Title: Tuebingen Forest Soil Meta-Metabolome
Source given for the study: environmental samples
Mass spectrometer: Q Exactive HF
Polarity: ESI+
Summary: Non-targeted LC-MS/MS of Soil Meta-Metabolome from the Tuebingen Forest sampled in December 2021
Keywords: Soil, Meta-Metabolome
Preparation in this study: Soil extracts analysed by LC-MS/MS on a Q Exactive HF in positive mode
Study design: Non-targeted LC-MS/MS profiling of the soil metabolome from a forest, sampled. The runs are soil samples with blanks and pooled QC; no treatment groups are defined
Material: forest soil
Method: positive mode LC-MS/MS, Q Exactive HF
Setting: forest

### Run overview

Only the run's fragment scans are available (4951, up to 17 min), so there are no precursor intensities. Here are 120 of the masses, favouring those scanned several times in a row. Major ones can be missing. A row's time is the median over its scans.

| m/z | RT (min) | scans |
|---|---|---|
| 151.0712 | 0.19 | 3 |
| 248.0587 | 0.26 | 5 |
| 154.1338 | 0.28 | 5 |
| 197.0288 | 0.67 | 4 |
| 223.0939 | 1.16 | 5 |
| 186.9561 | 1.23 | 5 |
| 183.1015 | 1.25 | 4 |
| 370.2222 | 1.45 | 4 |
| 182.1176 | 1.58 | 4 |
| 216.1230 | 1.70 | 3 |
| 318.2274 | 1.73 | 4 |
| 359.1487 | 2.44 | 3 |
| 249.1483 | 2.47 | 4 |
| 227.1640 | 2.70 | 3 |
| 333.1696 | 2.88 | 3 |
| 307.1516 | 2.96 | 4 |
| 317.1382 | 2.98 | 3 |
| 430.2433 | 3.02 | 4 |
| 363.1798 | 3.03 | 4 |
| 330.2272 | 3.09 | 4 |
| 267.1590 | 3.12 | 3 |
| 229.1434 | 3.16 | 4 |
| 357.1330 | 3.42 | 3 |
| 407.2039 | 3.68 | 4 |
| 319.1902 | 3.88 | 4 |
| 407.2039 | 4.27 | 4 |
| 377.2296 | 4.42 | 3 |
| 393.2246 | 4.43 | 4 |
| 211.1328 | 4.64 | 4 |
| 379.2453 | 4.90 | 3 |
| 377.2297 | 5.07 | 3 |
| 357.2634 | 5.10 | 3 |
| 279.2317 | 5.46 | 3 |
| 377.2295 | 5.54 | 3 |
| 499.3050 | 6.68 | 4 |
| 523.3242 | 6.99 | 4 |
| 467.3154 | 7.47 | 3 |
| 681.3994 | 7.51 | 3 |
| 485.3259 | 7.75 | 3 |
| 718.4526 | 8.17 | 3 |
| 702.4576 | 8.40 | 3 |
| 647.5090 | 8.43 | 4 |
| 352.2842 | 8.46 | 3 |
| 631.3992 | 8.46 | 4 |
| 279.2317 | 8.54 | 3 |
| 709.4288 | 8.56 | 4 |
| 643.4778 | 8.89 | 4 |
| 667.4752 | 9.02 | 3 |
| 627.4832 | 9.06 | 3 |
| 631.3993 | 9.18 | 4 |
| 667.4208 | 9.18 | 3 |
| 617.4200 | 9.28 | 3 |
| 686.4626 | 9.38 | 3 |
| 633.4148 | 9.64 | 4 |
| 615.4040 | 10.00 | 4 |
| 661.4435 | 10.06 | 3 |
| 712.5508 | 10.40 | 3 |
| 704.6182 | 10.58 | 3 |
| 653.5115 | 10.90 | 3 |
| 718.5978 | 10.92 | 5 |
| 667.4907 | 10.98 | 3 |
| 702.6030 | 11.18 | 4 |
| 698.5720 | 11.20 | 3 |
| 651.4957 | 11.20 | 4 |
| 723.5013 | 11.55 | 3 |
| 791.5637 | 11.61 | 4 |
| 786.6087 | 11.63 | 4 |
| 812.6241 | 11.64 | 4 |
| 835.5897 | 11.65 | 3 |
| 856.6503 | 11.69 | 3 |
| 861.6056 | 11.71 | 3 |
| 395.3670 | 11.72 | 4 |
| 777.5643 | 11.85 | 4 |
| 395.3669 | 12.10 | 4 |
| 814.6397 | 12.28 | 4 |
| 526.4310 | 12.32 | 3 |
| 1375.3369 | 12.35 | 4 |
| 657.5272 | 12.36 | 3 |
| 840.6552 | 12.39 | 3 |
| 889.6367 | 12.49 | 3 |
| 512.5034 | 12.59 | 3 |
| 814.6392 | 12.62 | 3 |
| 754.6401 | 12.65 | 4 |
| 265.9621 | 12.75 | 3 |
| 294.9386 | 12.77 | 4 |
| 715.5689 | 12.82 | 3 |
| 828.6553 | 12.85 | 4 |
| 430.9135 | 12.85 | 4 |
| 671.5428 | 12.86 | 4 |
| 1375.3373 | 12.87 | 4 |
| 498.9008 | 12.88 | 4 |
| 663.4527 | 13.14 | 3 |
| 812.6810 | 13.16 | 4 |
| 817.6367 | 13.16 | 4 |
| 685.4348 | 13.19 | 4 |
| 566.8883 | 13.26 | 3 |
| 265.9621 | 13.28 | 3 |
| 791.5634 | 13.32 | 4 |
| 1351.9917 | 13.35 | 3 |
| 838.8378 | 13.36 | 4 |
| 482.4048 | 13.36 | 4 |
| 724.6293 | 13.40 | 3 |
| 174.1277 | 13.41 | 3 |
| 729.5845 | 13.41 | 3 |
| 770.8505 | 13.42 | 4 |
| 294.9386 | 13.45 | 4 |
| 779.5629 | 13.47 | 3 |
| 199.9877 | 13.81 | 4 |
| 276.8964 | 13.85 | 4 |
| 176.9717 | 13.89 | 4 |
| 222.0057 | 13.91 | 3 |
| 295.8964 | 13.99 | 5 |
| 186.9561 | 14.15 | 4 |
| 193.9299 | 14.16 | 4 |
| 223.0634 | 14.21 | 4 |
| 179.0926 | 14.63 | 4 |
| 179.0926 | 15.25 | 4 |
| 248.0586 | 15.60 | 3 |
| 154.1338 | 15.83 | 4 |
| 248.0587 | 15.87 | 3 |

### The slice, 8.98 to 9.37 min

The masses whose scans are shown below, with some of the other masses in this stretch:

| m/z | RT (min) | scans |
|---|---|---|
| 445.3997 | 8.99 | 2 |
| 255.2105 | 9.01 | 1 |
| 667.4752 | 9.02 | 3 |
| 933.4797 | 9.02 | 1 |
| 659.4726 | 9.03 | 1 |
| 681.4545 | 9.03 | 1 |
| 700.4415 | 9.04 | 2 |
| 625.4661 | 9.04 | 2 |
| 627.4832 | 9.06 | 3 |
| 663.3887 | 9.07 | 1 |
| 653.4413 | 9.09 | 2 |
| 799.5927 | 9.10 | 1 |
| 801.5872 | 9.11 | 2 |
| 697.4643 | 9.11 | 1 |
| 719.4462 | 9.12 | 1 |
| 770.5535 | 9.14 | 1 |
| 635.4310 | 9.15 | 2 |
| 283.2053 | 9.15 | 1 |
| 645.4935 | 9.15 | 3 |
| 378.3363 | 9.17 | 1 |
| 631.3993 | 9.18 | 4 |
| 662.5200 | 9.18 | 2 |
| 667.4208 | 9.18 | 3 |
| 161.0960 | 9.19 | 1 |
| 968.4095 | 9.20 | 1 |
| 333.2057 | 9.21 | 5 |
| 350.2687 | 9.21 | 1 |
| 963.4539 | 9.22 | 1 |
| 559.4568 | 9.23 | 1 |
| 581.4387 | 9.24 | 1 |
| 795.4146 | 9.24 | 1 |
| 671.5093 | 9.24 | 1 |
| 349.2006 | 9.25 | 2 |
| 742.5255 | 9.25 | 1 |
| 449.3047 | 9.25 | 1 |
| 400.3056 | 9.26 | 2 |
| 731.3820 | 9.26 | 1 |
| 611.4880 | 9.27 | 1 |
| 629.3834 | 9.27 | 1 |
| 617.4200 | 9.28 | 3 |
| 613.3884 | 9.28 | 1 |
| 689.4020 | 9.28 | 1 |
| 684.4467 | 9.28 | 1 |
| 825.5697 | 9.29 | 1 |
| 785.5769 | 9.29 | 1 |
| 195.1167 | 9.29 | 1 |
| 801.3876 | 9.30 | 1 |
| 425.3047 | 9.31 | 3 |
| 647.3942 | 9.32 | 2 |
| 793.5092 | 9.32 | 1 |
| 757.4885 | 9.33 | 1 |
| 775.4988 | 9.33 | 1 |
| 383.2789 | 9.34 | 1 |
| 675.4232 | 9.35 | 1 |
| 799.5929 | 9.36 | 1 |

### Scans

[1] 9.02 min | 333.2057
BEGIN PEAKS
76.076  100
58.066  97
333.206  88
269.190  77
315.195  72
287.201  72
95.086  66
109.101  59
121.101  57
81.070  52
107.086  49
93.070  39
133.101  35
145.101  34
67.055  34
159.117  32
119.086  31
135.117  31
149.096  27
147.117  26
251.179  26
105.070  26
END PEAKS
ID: C20H29O4+; most likely C20H28O4 as [M+H]+. No structure assigned.
Assigned peaks: 67.055 C5H7+; 81.070 C6H9+; 93.070 C7H9+; 95.086 C7H11+; 105.070 C8H9+; 107.086 C8H11+; 109.101 C8H13+; 119.086 C9H11+; 251.179 C19H23+; 269.190 C19H25O+ (loss of CH2O2 + H2O); 287.201 C19H27O2+ (loss of CH2O2); 315.195 C20H27O3+ (loss of H2O); 333.206 C20H29O4+ (precursor)

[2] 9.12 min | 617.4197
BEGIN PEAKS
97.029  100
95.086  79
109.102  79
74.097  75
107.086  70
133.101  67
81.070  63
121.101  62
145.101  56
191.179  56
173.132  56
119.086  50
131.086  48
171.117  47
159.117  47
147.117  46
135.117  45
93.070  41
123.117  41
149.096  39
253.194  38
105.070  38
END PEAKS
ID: Best ion formula, uncertain: C40H57O5+. The call may need more than this one scan.
Assigned peaks: 81.070 C6H9+; 93.070 C7H9+; 95.086 C7H11+; 97.029 C5H5O2+; 105.070 C8H9+; 107.086 C8H11+; 109.102 C8H13+; 119.086 C9H11+; 191.179 C14H23+

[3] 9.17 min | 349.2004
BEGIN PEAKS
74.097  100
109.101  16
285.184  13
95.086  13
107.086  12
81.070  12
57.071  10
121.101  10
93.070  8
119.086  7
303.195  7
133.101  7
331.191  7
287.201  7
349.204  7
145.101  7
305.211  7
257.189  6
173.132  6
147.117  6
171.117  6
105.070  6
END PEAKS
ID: C20H29O5+; most likely C20H28O5 as [M+H]+. No structure assigned. Much of the strong signal is not assigned to this ion.

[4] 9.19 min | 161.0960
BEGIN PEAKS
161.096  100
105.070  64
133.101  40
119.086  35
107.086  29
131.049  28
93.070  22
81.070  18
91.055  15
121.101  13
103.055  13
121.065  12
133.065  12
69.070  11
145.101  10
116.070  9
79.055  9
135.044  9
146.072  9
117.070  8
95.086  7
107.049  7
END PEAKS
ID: The ion is C11H13O+.
Assigned peaks: 69.070 C5H9+ (loss of C6H4O); 79.055 C6H7+ (loss of C5H6O); 81.070 C6H9+ (loss of C5H4O); 91.055 C7H7+ (loss of C4H6O); 93.070 C7H9+ (loss of C4H4O); 95.086 C7H11+ (loss of C4H2O); 103.055 C8H7+ (loss of C3H6O); 105.070 C8H9+ (loss of C3H4O); 107.049 C7H7O+ (loss of C4H6); 107.086 C8H11+ (loss of C3H2O); 117.070 C9H9+ (loss of C2H4O); 119.086 C9H11+ (loss of C2H2O); 121.065 C8H9O+ (loss of C3H4); 131.049 C9H7O+ (loss of C2H6); 133.065 C9H9O+ (loss of C2H4); 146.072 C10H10O+•; 161.096 C11H13O+ (precursor)

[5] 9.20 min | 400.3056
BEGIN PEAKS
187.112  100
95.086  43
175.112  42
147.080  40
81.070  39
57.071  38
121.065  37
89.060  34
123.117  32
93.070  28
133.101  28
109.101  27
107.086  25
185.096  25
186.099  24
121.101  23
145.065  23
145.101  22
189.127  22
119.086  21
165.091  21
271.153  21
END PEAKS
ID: Best ion formula, uncertain: C22H42NO5+.
Assigned peaks: 57.071 C4H9+; 81.070 C6H9+; 93.070 C7H9+; 95.086 C7H11+; 107.086 C8H11+; 109.101 C8H13+; 119.086 C9H11+; 121.065 C8H9O+; 145.065 C10H9O+; 147.080 C10H11O+; 165.091 C10H13O2+; 175.112 C12H15O+; 185.096 C13H13O+; 187.112 C13H15O+; 189.127 C13H17O+

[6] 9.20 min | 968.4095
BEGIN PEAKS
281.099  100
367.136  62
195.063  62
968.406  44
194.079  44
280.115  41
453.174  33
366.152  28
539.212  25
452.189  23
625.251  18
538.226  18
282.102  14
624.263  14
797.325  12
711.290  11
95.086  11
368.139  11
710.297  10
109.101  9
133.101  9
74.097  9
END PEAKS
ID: Low-mass fragments fit 109.101 C8H13+, 95.086 C7H11+. No confident formula. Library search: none.

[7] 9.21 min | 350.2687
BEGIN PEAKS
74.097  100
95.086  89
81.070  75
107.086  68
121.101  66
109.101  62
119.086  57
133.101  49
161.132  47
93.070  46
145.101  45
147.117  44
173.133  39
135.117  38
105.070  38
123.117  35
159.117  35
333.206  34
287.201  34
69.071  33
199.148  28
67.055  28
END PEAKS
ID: The ion is C21H36NO3+.
Assigned peaks: 67.055 C5H7+; 69.071 C5H9+; 81.070 C6H9+; 93.070 C7H9+; 95.086 C7H11+; 105.070 C8H9+; 107.086 C8H11+; 109.101 C8H13+; 119.086 C9H11+; 161.132 C12H17+; 287.201 C19H27O2+

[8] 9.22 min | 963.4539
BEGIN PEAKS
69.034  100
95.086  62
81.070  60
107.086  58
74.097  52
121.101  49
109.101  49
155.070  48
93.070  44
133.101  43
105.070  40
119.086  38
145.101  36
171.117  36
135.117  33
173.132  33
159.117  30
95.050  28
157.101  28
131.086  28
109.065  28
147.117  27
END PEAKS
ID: Low-mass fragments fit 155.070 C8H11O3+, 119.086 C9H11+, 109.101 C8H13+, 109.065 C7H9O+, 107.086 C8H11+, 105.070 C8H9+, 95.086 C7H11+, 95.050 C6H7O+, 93.070 C7H9+, 81.070 C6H9+. No confident formula. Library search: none.

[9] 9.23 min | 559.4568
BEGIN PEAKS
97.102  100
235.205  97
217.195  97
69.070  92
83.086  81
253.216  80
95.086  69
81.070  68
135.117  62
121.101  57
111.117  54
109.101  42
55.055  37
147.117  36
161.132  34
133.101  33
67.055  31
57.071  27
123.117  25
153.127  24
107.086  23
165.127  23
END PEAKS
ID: Best ion formula, uncertain: C32H63O7+.
Structure candidates for C32H62O7 [M+H]+, most likely first: O=C(O)CCCCCCCCC(O)CCCCCCOC(=O)CCCCCCCCC(O)CCCCCCO, p=7%; O=C(O)CCCCCCCCC(CCCCCCO)OC(=O)CCCCCCCCC(O)CCCCCCO, p=6%; other, p=87%
Assigned peaks: 55.055 C4H7+; 57.071 C4H9+; 67.055 C5H7+; 69.070 C5H9+; 81.070 C6H9+; 83.086 C6H11+; 95.086 C7H11+; 97.102 C7H13+; 107.086 C8H11+; 109.101 C8H13+; 111.117 C8H15+; 153.127 C10H17O+; 161.132 C12H17+; 165.127 C11H17O+; 217.195 C16H25+; 235.205 C16H27O+; 253.216 C16H29O2+

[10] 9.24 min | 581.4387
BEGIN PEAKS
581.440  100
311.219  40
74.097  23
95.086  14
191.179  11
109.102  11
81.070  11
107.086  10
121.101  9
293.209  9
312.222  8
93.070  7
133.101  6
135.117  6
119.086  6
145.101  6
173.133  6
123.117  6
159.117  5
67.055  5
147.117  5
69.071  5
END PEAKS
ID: Low-mass fragments fit 119.086 C9H11+, 109.102 C8H13+, 107.086 C8H11+, 95.086 C7H11+, 93.070 C7H9+, 81.070 C6H9+, 74.097 C4H12N+, 67.055 C5H7+. No confident formula. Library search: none.

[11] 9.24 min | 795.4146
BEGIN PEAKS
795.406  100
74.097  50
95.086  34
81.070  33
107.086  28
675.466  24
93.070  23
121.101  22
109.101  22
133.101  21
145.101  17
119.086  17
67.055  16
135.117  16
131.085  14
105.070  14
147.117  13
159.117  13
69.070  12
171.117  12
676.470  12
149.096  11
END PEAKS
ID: Low-mass fragments fit 119.086 C9H11+, 109.101 C8H13+, 107.086 C8H11+, 105.070 C8H9+, 95.086 C7H11+, 93.070 C7H9+, 81.070 C6H9+, 69.070 C5H9+. No confident formula. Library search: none.

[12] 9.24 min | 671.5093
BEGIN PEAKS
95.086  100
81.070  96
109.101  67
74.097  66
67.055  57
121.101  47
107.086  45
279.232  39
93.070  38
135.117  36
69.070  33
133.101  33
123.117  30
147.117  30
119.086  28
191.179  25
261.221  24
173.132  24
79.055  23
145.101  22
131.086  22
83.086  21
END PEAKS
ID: Low-mass fragments fit 119.086 C9H11+, 109.101 C8H13+, 107.086 C8H11+, 95.086 C7H11+, 93.070 C7H9+, 83.086 C6H11+, 81.070 C6H9+. No confident formula. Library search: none.

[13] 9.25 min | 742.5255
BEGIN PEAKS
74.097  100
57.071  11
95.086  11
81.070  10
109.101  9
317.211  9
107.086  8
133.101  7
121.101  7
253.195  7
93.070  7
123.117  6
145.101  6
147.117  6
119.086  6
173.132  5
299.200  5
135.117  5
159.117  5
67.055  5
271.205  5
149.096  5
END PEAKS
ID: Low-mass fragments fit 119.086 C9H11+, 109.101 C8H13+, 107.086 C8H11+, 95.086 C7H11+, 93.070 C7H9+, 81.070 C6H9+. No confident formula. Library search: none.

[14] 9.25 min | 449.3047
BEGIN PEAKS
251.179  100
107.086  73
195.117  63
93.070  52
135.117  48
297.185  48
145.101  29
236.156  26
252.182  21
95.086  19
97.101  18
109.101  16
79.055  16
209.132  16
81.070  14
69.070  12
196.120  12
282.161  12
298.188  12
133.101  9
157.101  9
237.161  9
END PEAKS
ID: The ion is C30H41O3+. A better scan would help confirm this.
Assigned peaks: 69.070 C5H9+; 79.055 C6H7+; 81.070 C6H9+; 93.070 C7H9+; 95.086 C7H11+; 97.101 C7H13+; 107.086 C8H11+; 109.101 C8H13+; 195.117 C15H15+; 209.132 C16H17+; 236.156 C18H20+•; 251.179 C19H23+; 297.185 C20H25O2+

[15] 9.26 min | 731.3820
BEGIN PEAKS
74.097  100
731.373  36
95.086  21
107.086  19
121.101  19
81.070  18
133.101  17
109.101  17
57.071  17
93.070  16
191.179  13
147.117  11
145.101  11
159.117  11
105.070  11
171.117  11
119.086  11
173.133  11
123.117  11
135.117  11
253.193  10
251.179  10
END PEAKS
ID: Low-mass fragments fit 119.086 C9H11+, 109.101 C8H13+, 107.086 C8H11+, 105.070 C8H9+, 95.086 C7H11+, 93.070 C7H9+, 81.070 C6H9+. No confident formula. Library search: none.

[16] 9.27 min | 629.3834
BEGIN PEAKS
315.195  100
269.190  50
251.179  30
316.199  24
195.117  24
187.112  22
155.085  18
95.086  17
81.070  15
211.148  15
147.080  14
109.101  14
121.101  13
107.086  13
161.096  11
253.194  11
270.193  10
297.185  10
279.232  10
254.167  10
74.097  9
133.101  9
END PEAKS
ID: Best ion formula, uncertain: C40H53O6+.
Assigned peaks: 81.070 C6H9+; 95.086 C7H11+; 107.086 C8H11+; 109.101 C8H13+; 147.080 C10H11O+; 155.085 C12H11+; 161.096 C11H13O+; 187.112 C13H15O+; 195.117 C15H15+; 211.148 C16H19+; 251.179 C19H23+; 253.194 C19H25+; 269.190 C19H25O+; 279.232 C18H31O2+; 297.185 C20H25O2+; 315.195 C20H27O3+

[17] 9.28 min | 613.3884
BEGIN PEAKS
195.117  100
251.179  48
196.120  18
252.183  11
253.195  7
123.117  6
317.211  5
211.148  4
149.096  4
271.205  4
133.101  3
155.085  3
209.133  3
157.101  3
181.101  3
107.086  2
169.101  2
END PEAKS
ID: Formula candidates: C40H53O5+ 0.67. If right, neutral C40H52O5, [M+H]+. Under C40H53O5+: assigned product ions: 317.211 C20H29O3+, 253.195 C19H25+, 251.179 C19H23+, 211.148 C16H19+, 195.117 C15H15+. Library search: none.

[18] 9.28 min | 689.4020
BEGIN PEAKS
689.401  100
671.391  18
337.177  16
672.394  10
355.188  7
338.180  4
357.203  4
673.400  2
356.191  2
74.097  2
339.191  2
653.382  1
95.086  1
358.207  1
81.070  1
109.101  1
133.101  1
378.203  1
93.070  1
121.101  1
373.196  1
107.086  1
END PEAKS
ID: C40H58NaO8+; most likely C40H58O8 as [M+Na]+. No structure assigned.

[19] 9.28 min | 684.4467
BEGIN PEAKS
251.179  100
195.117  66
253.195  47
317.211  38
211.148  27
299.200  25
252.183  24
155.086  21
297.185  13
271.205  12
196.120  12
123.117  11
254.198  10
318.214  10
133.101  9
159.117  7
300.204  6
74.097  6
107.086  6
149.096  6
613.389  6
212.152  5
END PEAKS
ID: Elutes with scan 18, and together they fit one molecule, C40H58O8, as [M+Na]+ there and [M+NH4]+ here. That would make the ion C40H62NO8+.
Assigned peaks: 107.086 C8H11+; 155.086 C12H11+; 195.117 C15H15+; 211.148 C16H19+; 251.179 C19H23+; 253.195 C19H25+; 271.205 C19H27O+; 297.185 C20H25O2+; 299.200 C20H27O2+; 317.211 C20H29O3+; 613.389 C40H53O5+

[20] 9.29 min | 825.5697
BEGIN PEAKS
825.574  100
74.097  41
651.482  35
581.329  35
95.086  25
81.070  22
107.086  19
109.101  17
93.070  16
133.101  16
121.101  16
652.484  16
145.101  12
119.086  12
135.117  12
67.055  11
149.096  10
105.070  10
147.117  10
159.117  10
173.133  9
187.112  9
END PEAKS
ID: Low-mass fragments fit 119.086 C9H11+, 109.101 C8H13+, 107.086 C8H11+, 105.070 C8H9+, 95.086 C7H11+, 93.070 C7H9+, 81.070 C6H9+. No confident formula. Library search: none.

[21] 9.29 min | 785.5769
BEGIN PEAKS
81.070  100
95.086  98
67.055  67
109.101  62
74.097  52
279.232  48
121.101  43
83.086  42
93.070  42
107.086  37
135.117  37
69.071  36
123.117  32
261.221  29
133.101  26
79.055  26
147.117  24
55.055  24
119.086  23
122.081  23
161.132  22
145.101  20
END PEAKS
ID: Low-mass fragments fit 161.132 C12H17+, 122.081 C4H12NO3+, 119.086 C9H11+, 109.101 C8H13+, 107.086 C8H11+, 95.086 C7H11+, 93.070 C7H9+, 83.086 C6H11+, 81.070 C6H9+, 79.055 C6H7+. No confident formula. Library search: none.

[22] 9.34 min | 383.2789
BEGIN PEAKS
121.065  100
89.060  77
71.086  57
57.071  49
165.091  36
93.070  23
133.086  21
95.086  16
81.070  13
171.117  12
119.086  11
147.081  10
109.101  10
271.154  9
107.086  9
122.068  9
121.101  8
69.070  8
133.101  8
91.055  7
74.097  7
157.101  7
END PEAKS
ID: Tentatively Triton X-45(n=4), CC(C)(C)CC(C)(C)c1ccc(OCCOCCOCCOCCO)cc1 or a related isomer (C22H38O5, [M+H]+).
Structure candidates for C22H38O5 [M+H]+, most likely first: Triton X-45(n=4), CC(C)(C)CC(C)(C)c1ccc(OCCOCCOCCOCCO)cc1, p=20%; 2-[2-[2-[2-(4-octylphenoxy)ethoxy]ethoxy]ethoxy]ethanol, CCCCCCCCc1ccc(OCCOCCOCCOCCO)cc1, p=8%; other, p=72%
Assigned peaks: 57.071 C4H9+; 69.070 C5H9+; 71.086 C5H11+; 81.070 C6H9+; 91.055 C7H7+; 93.070 C7H9+; 95.086 C7H11+; 107.086 C8H11+; 109.101 C8H13+; 119.086 C9H11+; 121.065 C8H9O+; 147.081 C10H11O+; 165.091 C10H13O2+; 271.154 C14H23O5+

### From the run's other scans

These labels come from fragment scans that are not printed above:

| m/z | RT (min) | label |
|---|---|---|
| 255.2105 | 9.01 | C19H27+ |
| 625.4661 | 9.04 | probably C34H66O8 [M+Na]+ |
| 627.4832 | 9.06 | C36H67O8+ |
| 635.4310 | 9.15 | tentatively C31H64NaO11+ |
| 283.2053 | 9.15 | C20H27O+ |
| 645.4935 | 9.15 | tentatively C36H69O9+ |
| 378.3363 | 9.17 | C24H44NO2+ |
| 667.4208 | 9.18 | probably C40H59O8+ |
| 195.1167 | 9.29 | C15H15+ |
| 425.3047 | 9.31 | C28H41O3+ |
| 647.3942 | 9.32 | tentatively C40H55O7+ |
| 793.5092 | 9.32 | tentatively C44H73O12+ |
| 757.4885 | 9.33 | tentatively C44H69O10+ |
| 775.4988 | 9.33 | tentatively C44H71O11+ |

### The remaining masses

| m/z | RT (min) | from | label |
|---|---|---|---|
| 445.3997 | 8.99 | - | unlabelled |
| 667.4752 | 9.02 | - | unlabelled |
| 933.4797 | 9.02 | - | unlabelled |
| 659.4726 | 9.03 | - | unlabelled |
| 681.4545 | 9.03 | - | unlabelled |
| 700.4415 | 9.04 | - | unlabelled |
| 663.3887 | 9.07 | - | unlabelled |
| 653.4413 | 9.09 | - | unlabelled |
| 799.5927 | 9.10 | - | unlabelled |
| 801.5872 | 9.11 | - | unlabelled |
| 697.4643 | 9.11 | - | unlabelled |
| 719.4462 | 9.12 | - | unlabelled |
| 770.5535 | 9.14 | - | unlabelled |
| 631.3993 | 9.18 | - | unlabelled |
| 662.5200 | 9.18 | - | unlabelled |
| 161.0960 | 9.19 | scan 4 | C11H13O+ |
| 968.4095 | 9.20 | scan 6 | unlabelled |
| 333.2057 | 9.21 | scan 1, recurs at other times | probably C20H28O4 [M+H]+ (perhaps background, or a peak's tail) |
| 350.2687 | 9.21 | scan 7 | C21H36NO3+ |
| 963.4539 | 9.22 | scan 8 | unlabelled |
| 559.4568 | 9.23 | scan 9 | tentatively C32H63O7+ |
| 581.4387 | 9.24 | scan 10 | unlabelled |
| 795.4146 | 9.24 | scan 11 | unlabelled |
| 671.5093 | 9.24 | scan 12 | unlabelled |
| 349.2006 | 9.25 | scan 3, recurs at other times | probably C20H28O5 [M+H]+ (the spectrum may be mixed) (perhaps background, or a peak's tail) |
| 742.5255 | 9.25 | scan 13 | unlabelled |
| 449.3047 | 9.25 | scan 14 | probably C30H41O3+ |
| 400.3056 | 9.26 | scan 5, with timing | probably [M+NH4]+ of the molecule that gives 383.2789 (tentatively Triton X-45(n=4) or an isomer), usually a lab contaminant |
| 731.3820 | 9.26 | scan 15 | unlabelled |
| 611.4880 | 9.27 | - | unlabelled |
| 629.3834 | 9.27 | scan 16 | tentatively C40H53O6+ |
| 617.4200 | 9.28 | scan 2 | tentatively C40H57O5+ |
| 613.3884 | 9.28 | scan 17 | unlabelled |
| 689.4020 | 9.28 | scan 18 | probably C40H58O8 [M+Na]+ |
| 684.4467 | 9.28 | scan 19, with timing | probably [M+NH4]+ of the molecule that gives 689.4020 (C40H58O8) |
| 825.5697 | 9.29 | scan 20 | unlabelled |
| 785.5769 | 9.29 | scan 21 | unlabelled |
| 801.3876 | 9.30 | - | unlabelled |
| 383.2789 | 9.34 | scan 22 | tentatively Triton X-45(n=4) or an isomer, C22H38O5 [M+H]+, usually a lab contaminant |
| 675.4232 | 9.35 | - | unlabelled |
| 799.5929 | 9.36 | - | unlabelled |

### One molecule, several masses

- At 9.28 min, 2 masses probably come from one molecule, C40H58O8: 689.4020 [M+Na]+ and 684.4467 [M+NH4]+.
- At 9.34 min, 2 masses probably come from one molecule, tentatively Triton X-45(n=4) or an isomer (C22H38O5), usually a lab contaminant: 383.2789 [M+H]+ and 400.3056 [M+NH4]+.